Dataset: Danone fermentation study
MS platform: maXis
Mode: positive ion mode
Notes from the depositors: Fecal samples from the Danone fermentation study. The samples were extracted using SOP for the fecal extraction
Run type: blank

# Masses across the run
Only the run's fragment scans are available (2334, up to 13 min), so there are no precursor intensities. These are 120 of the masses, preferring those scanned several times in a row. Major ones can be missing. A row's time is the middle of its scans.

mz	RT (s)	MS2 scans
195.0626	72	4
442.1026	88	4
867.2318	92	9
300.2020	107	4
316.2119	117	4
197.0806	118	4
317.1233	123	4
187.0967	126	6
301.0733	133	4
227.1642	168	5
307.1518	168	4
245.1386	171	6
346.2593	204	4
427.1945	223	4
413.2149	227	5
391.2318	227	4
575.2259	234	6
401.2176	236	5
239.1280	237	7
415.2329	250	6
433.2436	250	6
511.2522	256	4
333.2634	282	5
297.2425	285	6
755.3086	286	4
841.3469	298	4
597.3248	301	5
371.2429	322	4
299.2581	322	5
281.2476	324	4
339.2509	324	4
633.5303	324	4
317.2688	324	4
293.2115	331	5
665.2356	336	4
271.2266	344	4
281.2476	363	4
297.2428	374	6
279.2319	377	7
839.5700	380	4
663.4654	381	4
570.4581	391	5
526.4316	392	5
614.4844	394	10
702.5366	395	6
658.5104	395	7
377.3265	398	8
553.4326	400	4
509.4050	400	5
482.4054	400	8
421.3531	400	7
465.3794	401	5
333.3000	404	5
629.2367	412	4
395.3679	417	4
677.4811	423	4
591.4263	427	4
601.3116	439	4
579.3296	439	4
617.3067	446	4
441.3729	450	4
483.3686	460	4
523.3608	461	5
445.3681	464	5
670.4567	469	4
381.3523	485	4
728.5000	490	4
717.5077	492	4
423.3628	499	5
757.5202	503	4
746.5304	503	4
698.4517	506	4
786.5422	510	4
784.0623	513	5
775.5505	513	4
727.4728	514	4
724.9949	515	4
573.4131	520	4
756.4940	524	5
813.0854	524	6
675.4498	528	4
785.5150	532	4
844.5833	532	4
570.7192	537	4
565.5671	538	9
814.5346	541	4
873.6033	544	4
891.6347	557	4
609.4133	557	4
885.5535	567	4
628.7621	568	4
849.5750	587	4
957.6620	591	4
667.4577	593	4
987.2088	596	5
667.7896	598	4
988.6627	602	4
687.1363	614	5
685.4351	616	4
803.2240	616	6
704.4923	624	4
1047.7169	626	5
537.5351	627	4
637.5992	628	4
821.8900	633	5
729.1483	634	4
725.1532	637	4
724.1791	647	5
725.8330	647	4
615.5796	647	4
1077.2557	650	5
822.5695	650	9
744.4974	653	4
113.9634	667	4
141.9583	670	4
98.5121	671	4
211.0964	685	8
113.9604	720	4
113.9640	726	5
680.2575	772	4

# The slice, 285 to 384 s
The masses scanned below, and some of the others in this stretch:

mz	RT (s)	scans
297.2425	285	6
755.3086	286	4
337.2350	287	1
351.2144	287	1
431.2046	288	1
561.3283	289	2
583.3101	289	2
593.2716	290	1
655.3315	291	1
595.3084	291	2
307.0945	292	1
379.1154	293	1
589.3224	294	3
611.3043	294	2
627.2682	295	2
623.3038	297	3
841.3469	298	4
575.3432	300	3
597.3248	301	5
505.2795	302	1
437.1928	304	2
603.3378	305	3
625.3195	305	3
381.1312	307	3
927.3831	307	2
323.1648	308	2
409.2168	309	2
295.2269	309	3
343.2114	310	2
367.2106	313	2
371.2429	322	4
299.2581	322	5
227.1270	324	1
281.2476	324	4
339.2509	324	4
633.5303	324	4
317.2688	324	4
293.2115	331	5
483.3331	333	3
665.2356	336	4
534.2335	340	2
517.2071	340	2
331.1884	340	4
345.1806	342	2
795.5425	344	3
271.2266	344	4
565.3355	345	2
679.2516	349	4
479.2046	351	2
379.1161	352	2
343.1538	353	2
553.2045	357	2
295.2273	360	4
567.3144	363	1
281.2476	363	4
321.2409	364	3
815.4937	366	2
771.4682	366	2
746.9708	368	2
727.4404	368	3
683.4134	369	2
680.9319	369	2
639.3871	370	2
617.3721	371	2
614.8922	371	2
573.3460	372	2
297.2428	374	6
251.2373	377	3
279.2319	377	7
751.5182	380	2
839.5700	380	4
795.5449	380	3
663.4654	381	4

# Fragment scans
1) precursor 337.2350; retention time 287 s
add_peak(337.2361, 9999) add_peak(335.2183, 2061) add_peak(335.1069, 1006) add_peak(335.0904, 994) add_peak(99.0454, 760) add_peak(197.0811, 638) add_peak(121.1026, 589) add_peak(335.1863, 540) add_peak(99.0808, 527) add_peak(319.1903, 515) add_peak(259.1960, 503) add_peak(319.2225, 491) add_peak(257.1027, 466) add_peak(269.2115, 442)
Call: Peaks explained: 269.2115 C16H29O3+, 99.0808 C6H11O+. Ion formula probably C18H34NaO4+.

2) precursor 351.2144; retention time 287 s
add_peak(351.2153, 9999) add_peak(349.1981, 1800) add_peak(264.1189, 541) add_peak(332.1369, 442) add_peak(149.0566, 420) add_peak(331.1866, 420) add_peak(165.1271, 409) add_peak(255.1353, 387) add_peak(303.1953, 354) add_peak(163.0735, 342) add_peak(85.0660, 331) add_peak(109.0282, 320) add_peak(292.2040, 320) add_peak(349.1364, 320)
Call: Unknown.

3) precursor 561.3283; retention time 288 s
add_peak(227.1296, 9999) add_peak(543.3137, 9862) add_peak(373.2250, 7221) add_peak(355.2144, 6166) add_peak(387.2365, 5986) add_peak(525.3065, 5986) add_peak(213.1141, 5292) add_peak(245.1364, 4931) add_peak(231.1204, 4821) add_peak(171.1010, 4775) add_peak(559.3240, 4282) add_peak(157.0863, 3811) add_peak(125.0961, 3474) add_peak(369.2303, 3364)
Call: Losses from the precursor: 2 H2O to 525.3065. Low-mass fragments fit 157.0863 C8H13O3+.

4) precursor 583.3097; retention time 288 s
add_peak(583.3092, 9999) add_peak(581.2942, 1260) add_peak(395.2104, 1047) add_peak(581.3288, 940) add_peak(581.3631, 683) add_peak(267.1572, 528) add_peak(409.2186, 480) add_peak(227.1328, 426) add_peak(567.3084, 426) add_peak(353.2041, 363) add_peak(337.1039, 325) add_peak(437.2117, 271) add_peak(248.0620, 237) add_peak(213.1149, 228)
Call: The ion is C28H48NaO11+. Another ion of the same compound would help confirm this.

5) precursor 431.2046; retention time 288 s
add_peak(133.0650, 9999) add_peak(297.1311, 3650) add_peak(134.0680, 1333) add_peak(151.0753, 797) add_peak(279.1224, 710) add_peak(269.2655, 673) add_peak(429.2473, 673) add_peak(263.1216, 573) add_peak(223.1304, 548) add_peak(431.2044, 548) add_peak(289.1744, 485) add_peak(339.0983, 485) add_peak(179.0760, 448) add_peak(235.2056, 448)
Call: Ion formula probably C24H31O7+. A better scan would help confirm this. Confidence 0.82.

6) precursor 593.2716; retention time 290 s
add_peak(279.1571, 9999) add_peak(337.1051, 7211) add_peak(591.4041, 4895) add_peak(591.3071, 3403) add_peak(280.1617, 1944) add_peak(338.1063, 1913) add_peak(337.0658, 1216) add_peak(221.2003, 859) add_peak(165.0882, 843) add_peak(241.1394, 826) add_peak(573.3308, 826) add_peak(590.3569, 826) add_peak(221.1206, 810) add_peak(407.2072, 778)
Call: Ion formula probably C32H42NaO9+. A better scan would help confirm this. Confidence 0.77.

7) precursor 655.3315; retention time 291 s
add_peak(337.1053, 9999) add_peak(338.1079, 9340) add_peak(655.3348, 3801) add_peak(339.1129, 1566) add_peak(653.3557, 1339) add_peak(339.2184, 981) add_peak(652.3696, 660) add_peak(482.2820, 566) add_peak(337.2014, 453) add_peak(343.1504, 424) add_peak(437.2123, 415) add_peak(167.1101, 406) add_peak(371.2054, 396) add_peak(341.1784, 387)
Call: Fragments: 338.1079 C22H13FN3+, 337.1053 C21H15F2O2+, 167.1101 C5H13F2N4+. Level 4: C36H40F2N8O2 | [M+H]+.

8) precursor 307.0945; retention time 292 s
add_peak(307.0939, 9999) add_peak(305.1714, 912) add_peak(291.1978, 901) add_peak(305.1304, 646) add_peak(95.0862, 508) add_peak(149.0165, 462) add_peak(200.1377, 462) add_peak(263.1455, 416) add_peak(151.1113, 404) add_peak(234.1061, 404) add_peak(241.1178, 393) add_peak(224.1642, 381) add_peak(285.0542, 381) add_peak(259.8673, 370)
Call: Ion formula probably C17H16NaO4+. A better scan would help confirm this.

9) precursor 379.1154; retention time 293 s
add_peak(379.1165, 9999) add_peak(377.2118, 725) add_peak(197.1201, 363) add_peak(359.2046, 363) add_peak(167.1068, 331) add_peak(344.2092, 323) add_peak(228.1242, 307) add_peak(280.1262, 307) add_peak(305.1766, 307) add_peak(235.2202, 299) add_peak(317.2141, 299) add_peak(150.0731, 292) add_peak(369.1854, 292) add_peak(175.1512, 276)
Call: Ion formula probably C20H20NaO6+.

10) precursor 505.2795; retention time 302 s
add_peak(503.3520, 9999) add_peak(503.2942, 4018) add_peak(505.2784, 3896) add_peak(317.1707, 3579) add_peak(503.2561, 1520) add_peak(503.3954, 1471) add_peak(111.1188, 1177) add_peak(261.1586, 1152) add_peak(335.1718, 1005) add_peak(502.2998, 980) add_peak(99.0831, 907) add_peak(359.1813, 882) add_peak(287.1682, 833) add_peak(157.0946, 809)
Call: No annotation.

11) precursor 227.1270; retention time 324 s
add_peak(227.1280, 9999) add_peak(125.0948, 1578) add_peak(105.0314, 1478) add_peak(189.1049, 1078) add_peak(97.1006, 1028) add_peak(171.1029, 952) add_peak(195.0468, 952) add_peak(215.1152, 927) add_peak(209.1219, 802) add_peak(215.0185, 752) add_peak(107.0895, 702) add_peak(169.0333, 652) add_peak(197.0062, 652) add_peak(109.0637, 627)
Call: The ion is C12H19O4+. May be an in-source fragment.

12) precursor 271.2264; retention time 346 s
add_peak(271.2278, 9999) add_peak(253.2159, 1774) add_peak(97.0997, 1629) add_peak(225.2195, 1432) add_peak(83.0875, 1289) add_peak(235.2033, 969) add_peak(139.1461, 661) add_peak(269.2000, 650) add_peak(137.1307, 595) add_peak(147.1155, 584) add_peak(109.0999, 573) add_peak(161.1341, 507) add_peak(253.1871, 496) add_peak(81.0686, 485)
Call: Losses from the precursor: H2O to 253.2159. The ion is C16H31O3+.

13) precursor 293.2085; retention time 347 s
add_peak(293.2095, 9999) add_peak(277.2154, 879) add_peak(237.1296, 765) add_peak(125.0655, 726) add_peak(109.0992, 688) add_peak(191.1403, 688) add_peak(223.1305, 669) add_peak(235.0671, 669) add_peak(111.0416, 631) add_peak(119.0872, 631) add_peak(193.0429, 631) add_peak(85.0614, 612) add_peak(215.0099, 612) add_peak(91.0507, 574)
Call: Ion formula probably C16H30NaO3+. Another ion of the same compound would help confirm this.

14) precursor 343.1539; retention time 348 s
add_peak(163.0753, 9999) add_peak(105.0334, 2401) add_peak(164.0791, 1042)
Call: Peaks explained: 163.0753 C10H11O2+, 105.0334 C7H5O+. Likely Di(propylene glycol) dibenzoate, CC(COCC(C)OC(=O)c1ccccc1)OC(=O)c1ccccc1 or a close isomer (C20H22O5, [M+H]+). Confidence 0.84. Class: Benzene and substituted derivatives.
Candidates for C20H22O5 [M+H]+, with the chance of each:
- Di(propylene glycol) dibenzoate, CC(COCC(C)OC(=O)c1ccccc1)OC(=O)c1ccccc1, p=34%
- 2-(2-benzoyloxypropoxy)propyl benzoate, CC(COC(=O)c1ccccc1)OCC(C)OC(=O)c1ccccc1, p=11%
- 3-(3-benzoyloxypropoxy)propyl benzoate, O=C(OCCCOCCCOC(=O)c1ccccc1)c1ccccc1, p=10%
- 2-(1-benzoyloxypropan-2-yloxy)propyl benzoate, CC(COC(=O)c1ccccc1)OC(C)COC(=O)c1ccccc1, p=9%
- none of these, p=36%

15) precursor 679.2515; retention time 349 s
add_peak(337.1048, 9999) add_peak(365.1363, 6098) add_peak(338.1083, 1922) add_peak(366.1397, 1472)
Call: Ion C38H40NaO10+, likely [2M+Na]+ of C19H20O5; structure open. Another ion of the same compound would help confirm this. Confidence 0.71.

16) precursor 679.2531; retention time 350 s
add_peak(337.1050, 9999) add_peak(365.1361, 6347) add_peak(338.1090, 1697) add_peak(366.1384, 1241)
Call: Candidate ion formulas, none certain: C26H44N2NaO17+, score 0.09.

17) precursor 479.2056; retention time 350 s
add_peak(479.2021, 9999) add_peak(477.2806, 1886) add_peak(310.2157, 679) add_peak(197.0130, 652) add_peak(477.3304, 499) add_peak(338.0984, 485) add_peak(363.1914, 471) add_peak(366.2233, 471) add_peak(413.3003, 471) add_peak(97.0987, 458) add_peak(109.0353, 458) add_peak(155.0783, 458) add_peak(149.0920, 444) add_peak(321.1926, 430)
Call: Ion formula probably C26H32NaO7+. Another ion of the same compound would help confirm this.

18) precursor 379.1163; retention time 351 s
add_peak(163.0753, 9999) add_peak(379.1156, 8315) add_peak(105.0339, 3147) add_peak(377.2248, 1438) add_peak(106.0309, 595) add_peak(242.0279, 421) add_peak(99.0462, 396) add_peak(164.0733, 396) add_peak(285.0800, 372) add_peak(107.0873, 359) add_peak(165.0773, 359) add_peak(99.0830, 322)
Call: Ion formula probably C20H20NaO6+. A better scan would help confirm this. Confidence 0.81.

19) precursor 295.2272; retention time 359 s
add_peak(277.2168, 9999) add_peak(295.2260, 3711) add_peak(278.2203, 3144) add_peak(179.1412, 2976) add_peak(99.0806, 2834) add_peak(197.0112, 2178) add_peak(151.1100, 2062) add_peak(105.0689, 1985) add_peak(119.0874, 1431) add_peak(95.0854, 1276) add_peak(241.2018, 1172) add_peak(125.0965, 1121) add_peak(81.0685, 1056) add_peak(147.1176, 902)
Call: Losses from the precursor: H2O to 277.2168. Peaks explained: 277.2168 C18H29O2+, 125.0965 C8H13O+, 99.0806 C6H11O+, 95.0854 C7H11+. The ion is C18H31O3+.

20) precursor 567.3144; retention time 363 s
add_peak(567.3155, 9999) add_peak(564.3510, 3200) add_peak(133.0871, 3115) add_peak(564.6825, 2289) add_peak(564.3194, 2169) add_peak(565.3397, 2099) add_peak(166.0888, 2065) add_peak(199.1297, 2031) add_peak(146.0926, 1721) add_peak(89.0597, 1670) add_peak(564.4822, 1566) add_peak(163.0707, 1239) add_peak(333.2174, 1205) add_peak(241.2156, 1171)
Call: Low-mass fragments fit 89.0597 C4H9O2+. Possible markers: 89.0597 (polyethylene glycol unit).

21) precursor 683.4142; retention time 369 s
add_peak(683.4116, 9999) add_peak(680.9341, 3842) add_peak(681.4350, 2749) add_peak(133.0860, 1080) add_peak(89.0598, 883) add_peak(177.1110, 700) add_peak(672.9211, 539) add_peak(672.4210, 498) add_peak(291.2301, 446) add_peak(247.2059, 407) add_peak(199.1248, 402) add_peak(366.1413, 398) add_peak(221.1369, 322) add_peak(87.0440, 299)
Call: Low-mass fragments fit 89.0598 C4H9O2+, 87.0440 C4H7O2+. Possible markers: 89.0598 (polyethylene glycol unit).

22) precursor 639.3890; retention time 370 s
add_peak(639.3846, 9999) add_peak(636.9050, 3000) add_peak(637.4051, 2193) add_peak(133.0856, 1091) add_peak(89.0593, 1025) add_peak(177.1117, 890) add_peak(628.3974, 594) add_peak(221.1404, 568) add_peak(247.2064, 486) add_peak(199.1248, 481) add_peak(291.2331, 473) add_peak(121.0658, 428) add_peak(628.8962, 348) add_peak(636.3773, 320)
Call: Low-mass fragments fit 121.0658 C8H9O+, 89.0593 C4H9O2+. Possible markers: 89.0593 (polyethylene glycol unit).

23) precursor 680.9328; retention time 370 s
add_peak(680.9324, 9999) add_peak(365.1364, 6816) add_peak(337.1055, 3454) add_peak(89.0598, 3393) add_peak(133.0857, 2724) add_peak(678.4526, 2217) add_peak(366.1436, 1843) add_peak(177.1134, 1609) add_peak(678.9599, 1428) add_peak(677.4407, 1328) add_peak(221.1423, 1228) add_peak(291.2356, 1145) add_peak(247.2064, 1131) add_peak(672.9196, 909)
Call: Low-mass fragments fit 89.0598 C4H9O2+. Possible markers: 89.0598 (polyethylene glycol unit).

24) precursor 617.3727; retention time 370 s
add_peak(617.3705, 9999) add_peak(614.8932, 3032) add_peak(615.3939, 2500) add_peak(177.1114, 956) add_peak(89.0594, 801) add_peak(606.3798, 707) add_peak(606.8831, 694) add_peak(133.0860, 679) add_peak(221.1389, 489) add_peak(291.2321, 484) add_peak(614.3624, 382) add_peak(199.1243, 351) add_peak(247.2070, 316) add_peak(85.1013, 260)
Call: Low-mass fragments fit 89.0594 C4H9O2+, 85.1013 C6H13+. Possible markers: 89.0594 (polyethylene glycol unit).

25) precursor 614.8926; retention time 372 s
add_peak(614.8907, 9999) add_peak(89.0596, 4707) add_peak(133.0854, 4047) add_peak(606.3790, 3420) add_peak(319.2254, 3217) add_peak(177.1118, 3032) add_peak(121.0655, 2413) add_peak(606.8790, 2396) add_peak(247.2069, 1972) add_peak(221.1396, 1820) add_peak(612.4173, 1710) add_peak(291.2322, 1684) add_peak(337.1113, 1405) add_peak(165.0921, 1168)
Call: Low-mass fragments fit 165.0921 C10H13O2+, 121.0655 C8H9O+, 89.0596 C4H9O2+. Possible markers: 89.0596 (polyethylene glycol unit).

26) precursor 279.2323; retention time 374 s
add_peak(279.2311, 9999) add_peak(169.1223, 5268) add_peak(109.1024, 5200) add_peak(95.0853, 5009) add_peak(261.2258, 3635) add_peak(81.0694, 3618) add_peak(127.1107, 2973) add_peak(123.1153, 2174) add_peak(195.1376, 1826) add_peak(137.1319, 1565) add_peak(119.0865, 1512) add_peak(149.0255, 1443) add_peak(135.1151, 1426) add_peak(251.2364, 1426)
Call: Fragment formulas: 169.1223 C10H17O2+, 95.0853 C7H11+, 81.0694 C6H9+. The ion is C18H31O2+.

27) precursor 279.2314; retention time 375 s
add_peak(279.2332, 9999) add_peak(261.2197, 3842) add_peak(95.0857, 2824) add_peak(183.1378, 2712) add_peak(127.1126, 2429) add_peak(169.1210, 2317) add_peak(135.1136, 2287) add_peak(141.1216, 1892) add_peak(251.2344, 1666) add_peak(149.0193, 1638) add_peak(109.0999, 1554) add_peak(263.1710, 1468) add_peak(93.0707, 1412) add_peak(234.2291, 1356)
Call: Fragments: 183.1378 C11H19O2+, 95.0857 C7H11+. The ion is C18H31O2+.

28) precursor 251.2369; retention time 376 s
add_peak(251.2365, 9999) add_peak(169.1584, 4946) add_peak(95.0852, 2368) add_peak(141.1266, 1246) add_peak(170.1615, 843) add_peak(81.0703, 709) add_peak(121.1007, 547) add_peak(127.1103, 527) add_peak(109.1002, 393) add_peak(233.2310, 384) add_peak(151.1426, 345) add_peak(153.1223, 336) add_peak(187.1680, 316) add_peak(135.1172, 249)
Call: The ion is C17H31O+. A better scan would help confirm this. Confidence 0.97.

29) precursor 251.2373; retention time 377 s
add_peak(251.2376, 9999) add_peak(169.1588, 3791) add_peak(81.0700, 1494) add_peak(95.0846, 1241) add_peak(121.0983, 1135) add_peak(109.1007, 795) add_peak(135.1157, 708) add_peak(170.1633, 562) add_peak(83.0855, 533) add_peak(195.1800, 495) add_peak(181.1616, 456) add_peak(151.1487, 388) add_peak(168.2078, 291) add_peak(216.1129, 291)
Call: Peaks explained: 169.1588 C11H21O+, 81.0700 C6H9+. The ion is C17H31O+. Confidence 0.95.
Candidates for C17H30O [M+H]+, with the chance of each:
- CC1CCCCC1(O)C1CC2CCC1(C)C2(C)C, p=8%
- CC1CCC2(O)CC(C3CCCCC3)CCC12C, p=4%
- CC1CCCC(C2CC3CC2C(C)C3(C)C)C1O, p=3%
- none of these, p=85%

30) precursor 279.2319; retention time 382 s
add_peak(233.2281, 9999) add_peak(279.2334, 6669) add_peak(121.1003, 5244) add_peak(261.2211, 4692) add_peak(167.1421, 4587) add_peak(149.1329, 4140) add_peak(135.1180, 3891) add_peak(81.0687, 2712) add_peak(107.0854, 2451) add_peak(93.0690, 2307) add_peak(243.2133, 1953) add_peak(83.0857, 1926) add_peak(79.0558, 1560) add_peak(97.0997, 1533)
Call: Losses from the precursor: H2O to 261.2211. The ion is C18H31O2+. A better scan would help confirm this.

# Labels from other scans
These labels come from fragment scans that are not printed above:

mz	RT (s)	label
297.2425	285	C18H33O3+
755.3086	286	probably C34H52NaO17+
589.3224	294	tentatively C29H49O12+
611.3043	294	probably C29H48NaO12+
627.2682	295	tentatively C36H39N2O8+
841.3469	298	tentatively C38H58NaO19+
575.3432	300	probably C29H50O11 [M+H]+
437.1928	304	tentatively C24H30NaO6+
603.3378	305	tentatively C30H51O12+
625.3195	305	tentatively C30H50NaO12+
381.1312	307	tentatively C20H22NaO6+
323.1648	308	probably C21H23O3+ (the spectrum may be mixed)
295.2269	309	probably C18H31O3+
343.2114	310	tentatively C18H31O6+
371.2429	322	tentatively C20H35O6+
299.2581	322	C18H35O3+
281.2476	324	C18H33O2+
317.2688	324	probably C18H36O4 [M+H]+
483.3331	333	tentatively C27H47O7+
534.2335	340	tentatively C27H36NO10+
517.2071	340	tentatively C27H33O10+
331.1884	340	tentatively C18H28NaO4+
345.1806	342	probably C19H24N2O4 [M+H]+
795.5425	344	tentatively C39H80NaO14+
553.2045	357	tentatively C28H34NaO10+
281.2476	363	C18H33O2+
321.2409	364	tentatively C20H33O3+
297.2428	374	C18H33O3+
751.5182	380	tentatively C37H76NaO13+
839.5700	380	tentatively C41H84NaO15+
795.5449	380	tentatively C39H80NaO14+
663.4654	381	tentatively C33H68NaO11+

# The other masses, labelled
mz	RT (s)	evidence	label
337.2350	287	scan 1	tentatively C18H34NaO4+
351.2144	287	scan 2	not assigned
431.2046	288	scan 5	tentatively C24H31O7+
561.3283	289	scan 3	not assigned
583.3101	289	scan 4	probably C28H48NaO11+
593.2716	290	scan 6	tentatively C32H42NaO9+
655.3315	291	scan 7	probably C36H40F2N8O2 [M+H]+
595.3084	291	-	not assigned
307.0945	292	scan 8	tentatively C17H16NaO4+
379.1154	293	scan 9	tentatively C20H20NaO6+
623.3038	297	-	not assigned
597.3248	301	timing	probably [M+Na]+ of the molecule that gives 575.3432 (C29H50O11)
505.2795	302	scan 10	not assigned
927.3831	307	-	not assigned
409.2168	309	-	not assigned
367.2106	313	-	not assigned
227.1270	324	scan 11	probably C12H19O4+
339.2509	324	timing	probably [M+Na]+ of the molecule that gives 317.2688 (C18H36O4)
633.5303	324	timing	probably [2M+H]+ of the molecule that gives 317.2688 (C18H36O4)
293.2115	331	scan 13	tentatively C16H30NaO3+
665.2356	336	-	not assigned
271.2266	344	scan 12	probably C16H31O3+
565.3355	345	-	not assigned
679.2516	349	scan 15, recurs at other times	probably C19H20O5 [2M+Na]+ (perhaps background, or a peak's tail)
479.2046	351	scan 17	tentatively C26H32NaO7+
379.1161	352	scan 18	tentatively C20H20NaO6+
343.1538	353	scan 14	likely Di(propylene glycol) dibenzoate or an isomer, C20H22O5 [M+H]+, usually a lab contaminant
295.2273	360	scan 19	probably C18H31O3+
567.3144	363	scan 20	not assigned
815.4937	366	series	probably an ethoxylated polymer, in a series 44.026 Da apart in neutral mass
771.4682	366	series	probably an ethoxylated polymer, in a series 44.026 Da apart in neutral mass
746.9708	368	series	probably an ethoxylated polymer, in a series 44.026 Da apart in neutral mass
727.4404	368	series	probably an ethoxylated polymer, in a series 44.026 Da apart in neutral mass
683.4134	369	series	probably an ethoxylated polymer, in a series 44.026 Da apart in neutral mass
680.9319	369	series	probably an ethoxylated polymer, in a series 44.026 Da apart in neutral mass
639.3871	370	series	probably an ethoxylated polymer, in a series 44.026 Da apart in neutral mass
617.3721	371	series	probably an ethoxylated polymer, in a series 44.026 Da apart in neutral mass
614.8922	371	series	probably an ethoxylated polymer, in a series 44.026 Da apart in neutral mass
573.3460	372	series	probably an ethoxylated polymer, in a series 44.026 Da apart in neutral mass
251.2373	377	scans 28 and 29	probably C17H31O+
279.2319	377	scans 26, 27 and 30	probably C18H31O2+

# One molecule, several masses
- At 300 s, 2 masses probably come from one molecule, C29H50O11: 575.3432 [M+H]+ and 597.3248 [M+Na]+.
- At 324 s, 3 masses probably come from one molecule, C18H36O4: 317.2688 [M+H]+, 339.2509 [M+Na]+ and 633.5303 [2M+H]+.